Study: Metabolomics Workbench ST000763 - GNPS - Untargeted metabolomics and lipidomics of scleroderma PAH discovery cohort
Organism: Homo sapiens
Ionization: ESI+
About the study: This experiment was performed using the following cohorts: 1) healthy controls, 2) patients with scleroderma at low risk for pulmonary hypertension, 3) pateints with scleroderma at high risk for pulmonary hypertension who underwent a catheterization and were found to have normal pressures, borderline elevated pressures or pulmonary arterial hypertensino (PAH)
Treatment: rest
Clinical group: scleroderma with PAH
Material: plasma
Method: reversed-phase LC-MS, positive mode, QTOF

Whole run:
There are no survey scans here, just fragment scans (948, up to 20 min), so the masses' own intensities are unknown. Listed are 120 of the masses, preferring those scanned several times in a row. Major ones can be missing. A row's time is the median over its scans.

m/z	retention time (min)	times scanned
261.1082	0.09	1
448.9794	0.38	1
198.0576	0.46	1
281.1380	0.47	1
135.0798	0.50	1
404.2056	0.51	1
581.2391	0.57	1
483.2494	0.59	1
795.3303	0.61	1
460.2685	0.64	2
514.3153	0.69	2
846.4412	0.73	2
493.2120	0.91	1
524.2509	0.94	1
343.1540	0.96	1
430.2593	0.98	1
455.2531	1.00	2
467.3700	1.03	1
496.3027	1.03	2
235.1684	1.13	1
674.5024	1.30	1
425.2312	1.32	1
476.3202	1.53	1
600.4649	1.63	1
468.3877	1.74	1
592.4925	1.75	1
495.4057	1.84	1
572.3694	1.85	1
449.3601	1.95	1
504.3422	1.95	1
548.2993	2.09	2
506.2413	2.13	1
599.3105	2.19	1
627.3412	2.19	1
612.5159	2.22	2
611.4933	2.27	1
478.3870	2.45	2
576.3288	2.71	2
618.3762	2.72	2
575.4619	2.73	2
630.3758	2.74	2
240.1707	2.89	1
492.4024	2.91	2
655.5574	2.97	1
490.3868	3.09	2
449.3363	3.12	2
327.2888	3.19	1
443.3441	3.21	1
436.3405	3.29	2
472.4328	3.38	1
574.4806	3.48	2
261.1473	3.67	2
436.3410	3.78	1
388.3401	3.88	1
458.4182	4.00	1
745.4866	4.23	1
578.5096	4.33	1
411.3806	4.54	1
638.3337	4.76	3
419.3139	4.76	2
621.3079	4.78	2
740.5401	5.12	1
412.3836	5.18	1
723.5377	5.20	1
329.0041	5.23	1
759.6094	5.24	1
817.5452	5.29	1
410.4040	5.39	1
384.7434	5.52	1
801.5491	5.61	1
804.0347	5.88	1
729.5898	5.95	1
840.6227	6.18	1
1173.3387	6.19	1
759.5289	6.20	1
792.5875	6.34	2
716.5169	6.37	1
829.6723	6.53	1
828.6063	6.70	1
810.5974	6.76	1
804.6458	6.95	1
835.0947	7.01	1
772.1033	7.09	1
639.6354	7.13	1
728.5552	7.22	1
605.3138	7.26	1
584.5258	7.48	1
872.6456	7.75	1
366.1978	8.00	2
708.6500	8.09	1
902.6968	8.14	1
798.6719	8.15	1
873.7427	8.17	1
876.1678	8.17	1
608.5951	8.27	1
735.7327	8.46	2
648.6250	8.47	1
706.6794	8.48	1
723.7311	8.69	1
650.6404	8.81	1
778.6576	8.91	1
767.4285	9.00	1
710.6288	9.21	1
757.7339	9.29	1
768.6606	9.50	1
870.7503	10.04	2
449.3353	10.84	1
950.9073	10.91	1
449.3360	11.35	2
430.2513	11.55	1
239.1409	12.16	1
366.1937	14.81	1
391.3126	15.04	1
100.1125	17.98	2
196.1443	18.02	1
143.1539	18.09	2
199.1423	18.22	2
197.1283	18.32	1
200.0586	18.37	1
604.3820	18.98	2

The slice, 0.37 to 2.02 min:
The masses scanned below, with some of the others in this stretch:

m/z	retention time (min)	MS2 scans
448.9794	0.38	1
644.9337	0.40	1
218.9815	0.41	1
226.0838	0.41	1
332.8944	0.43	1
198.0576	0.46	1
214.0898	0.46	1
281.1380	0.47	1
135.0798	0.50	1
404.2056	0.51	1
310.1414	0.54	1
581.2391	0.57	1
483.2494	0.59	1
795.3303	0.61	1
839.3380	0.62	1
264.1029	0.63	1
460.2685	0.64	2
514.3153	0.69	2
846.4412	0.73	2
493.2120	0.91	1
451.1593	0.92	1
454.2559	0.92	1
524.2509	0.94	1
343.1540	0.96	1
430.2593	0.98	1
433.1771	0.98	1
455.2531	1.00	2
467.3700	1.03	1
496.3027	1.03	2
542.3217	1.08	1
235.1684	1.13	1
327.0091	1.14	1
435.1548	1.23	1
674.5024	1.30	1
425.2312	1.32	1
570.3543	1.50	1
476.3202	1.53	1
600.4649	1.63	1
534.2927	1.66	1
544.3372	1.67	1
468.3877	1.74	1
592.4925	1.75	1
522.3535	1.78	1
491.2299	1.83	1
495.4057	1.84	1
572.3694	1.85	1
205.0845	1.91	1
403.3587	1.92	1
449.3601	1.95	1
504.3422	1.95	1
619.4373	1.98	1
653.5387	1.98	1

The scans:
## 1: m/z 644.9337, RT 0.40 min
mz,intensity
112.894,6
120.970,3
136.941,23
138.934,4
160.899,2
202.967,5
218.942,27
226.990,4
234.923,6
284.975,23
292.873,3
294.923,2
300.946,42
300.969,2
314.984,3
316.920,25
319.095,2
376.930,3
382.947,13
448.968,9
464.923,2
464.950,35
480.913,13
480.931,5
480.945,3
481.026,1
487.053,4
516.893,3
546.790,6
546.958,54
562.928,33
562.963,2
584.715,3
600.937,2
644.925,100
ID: Reads as inorganic or metal-containing ion. Confidence 0.80.

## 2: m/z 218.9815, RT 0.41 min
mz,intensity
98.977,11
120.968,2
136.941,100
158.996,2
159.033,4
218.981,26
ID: Reads as inorganic or metal-containing ion. Confidence 0.80.

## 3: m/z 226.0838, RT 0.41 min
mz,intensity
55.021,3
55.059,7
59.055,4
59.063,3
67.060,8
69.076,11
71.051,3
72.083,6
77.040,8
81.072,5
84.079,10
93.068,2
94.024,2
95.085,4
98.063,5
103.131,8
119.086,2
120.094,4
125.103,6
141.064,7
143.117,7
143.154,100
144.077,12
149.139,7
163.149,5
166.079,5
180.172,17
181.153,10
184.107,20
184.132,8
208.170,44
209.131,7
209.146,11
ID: No annotation.

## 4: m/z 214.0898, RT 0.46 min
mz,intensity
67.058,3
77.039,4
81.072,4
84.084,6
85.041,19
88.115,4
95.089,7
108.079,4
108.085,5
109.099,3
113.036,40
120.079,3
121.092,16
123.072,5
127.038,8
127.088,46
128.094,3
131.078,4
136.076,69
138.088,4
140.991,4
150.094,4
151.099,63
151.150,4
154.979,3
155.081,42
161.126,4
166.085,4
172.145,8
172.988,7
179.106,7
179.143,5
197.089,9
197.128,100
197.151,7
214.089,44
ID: Composition C10H16NO2S+; not identified further. A better scan would help confirm this.

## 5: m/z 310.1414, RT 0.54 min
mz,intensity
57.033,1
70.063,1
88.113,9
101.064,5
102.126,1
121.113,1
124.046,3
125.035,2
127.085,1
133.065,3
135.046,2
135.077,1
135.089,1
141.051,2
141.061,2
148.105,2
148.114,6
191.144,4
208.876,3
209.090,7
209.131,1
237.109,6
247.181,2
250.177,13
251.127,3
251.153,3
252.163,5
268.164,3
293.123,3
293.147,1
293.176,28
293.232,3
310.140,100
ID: Fragments with one fitting formula: 88.113 C5H14N+, 57.033 C3H5O+.

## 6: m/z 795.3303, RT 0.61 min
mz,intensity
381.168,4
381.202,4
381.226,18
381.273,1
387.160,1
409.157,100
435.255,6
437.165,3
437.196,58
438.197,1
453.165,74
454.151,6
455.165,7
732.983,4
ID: Composition C44H52NaO12+; not identified further. Confidence 0.96.
Fragment ions: 453.165 C27H26NaO5+

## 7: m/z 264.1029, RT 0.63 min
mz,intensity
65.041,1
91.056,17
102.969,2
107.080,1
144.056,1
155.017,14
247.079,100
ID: Composition C14H18NO2S+; not identified further. Confidence 0.98. Class: Benzene and substituted derivatives.
Fragment ions: 155.017 C7H7O2S+; 247.079 C14H15O2S+

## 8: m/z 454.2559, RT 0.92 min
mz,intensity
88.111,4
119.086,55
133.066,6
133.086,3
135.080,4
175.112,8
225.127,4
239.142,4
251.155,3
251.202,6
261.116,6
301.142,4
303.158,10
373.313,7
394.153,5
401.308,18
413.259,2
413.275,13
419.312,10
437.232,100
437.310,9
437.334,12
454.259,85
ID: Tentative composition C27H36NO5+. Confidence 0.53.
Fragment ions: 119.086 C9H11+; 135.080 C9H11O+; 175.112 C12H15O+; 251.202 C16H27O2+; 301.142 C18H21O4+; 303.158 C18H23O4+; 437.232 C27H33O5+; 454.259 C27H36NO5+ (precursor)

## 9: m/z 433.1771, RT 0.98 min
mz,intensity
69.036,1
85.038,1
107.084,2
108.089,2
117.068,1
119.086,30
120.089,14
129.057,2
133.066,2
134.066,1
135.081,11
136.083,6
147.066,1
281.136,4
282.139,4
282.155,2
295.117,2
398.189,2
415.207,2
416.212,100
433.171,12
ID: Fragments with one fitting formula: 135.081 C9H11O+, 119.086 C9H11+.

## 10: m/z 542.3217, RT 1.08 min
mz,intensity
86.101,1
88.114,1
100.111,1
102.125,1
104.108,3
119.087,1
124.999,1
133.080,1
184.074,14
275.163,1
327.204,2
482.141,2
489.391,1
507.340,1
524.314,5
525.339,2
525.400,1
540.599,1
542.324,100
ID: lysophosphatidylcholine; LPC 20:5; C28H48NO7P; [M+H]+.
Fragment ions: 100.111 C6H14N+; 104.108 C5H14NO+; 119.087 C9H11+; 124.999 C2H6O4P+; 184.074 C5H15NO4P+; 524.314 C28H47NO6P+; 542.324 C28H49NO7P+ (precursor)

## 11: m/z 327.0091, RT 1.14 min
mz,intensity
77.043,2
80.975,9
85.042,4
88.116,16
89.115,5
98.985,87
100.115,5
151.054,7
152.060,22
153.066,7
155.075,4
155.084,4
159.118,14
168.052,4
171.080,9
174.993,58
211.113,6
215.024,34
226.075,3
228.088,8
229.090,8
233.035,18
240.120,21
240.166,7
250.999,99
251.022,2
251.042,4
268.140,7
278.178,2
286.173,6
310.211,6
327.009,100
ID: Likely formula C9H18Cl3O4P ([M+H]+, ion C9H19Cl3O4P+).

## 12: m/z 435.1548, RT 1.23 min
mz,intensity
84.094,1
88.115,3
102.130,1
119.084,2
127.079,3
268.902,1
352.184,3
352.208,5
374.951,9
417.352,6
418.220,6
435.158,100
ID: Tentative composition C24H28KO5+. This ion alone may not settle the call.

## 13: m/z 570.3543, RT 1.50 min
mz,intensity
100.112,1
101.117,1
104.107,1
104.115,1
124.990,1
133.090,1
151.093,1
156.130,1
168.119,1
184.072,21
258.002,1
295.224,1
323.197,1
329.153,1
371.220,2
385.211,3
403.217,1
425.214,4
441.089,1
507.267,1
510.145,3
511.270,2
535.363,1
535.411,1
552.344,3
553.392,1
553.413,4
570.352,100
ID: Fragments are those of a lysophosphatidylcholine. Mass fits LPC 22:5, C30H52NO7P, as [M+H]+.
Fragment ions: 104.107 C5H14NO+; 184.072 C5H15NO4P+; 323.197 C15H32O5P+; 371.220 C16H36O7P+; 385.211 C20H34O5P+; 552.344 C30H51NO6P+; 570.352 C30H53NO7P+ (precursor)

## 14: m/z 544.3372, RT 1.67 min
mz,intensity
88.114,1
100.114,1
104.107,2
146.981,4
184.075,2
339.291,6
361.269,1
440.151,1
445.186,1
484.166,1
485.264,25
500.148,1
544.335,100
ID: Likely formula C26H52NO7P ([M+Na]+, ion C26H52NNaO7P+). Confidence 0.96. Class: Glycerophospholipids.
Fragment ions: 104.107 C5H14NO+; 146.981 C2H5NaO4P+; 339.291 C21H39O3+; 485.264 C23H43NaO7P+; 544.335 C26H52NNaO7P+ (precursor)

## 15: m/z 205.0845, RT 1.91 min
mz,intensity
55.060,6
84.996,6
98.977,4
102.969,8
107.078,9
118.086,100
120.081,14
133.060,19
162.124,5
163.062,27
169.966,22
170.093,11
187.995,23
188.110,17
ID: No confident match or formula.

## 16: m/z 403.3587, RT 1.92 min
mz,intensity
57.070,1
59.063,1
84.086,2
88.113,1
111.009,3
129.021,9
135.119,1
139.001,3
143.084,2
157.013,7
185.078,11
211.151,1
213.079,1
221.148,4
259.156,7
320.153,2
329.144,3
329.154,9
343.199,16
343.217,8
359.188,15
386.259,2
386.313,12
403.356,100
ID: Fragments with one fitting formula: 88.113 C5H14N+, 57.070 C4H9+.

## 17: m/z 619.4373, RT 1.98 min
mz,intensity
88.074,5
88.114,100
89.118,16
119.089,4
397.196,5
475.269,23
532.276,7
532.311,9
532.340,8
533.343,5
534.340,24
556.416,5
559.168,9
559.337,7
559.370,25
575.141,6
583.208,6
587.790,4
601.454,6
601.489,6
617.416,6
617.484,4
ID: Tentative composition C31H64NaO10+. This ion alone may not settle the call.

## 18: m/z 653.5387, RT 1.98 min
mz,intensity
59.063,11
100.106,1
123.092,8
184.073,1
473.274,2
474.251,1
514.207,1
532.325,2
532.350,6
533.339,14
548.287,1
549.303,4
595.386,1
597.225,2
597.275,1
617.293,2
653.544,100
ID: Tentative composition C38H73N2O6+. This ion alone may not settle the call.

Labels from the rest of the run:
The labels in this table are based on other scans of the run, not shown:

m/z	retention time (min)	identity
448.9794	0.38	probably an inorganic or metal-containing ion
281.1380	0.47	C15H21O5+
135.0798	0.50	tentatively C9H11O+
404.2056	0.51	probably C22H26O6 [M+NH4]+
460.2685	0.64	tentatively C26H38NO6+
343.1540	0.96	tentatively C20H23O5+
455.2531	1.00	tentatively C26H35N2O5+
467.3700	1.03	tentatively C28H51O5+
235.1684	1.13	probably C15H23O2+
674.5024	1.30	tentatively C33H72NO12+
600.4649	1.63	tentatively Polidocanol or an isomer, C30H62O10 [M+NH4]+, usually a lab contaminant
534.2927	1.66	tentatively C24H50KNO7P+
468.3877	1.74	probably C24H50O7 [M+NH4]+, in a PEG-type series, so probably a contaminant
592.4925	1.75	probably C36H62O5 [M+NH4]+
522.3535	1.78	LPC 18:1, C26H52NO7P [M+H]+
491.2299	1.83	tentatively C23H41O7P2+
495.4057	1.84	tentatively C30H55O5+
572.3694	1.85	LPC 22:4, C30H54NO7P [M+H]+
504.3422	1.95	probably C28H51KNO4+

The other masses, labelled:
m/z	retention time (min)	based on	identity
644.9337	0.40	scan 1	probably an inorganic or metal-containing ion
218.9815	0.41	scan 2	probably an inorganic or metal-containing ion
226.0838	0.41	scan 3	no label
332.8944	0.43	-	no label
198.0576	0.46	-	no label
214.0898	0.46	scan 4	probably C10H16NO2S+
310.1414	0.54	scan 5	no label
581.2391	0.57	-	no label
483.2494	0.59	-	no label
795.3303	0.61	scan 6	C44H52NaO12+
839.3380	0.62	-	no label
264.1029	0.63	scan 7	C14H18NO2S+
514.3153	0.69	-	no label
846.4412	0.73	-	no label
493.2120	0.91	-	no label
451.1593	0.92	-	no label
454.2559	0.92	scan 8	tentatively C27H36NO5+
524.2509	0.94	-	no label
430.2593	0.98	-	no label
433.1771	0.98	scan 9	no label
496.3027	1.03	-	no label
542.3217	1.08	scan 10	LPC 20:5, C28H48NO7P [M+H]+
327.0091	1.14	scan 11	probably C9H18Cl3O4P [M+H]+
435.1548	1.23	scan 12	tentatively C24H28KO5+
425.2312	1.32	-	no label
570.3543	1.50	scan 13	LPC 22:5, C30H52NO7P [M+H]+
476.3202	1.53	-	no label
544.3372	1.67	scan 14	probably C26H52NO7P [M+Na]+
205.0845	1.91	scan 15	no label
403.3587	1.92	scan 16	no label
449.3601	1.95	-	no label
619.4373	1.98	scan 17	tentatively C31H64NaO10+
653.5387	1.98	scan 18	tentatively C38H73N2O6+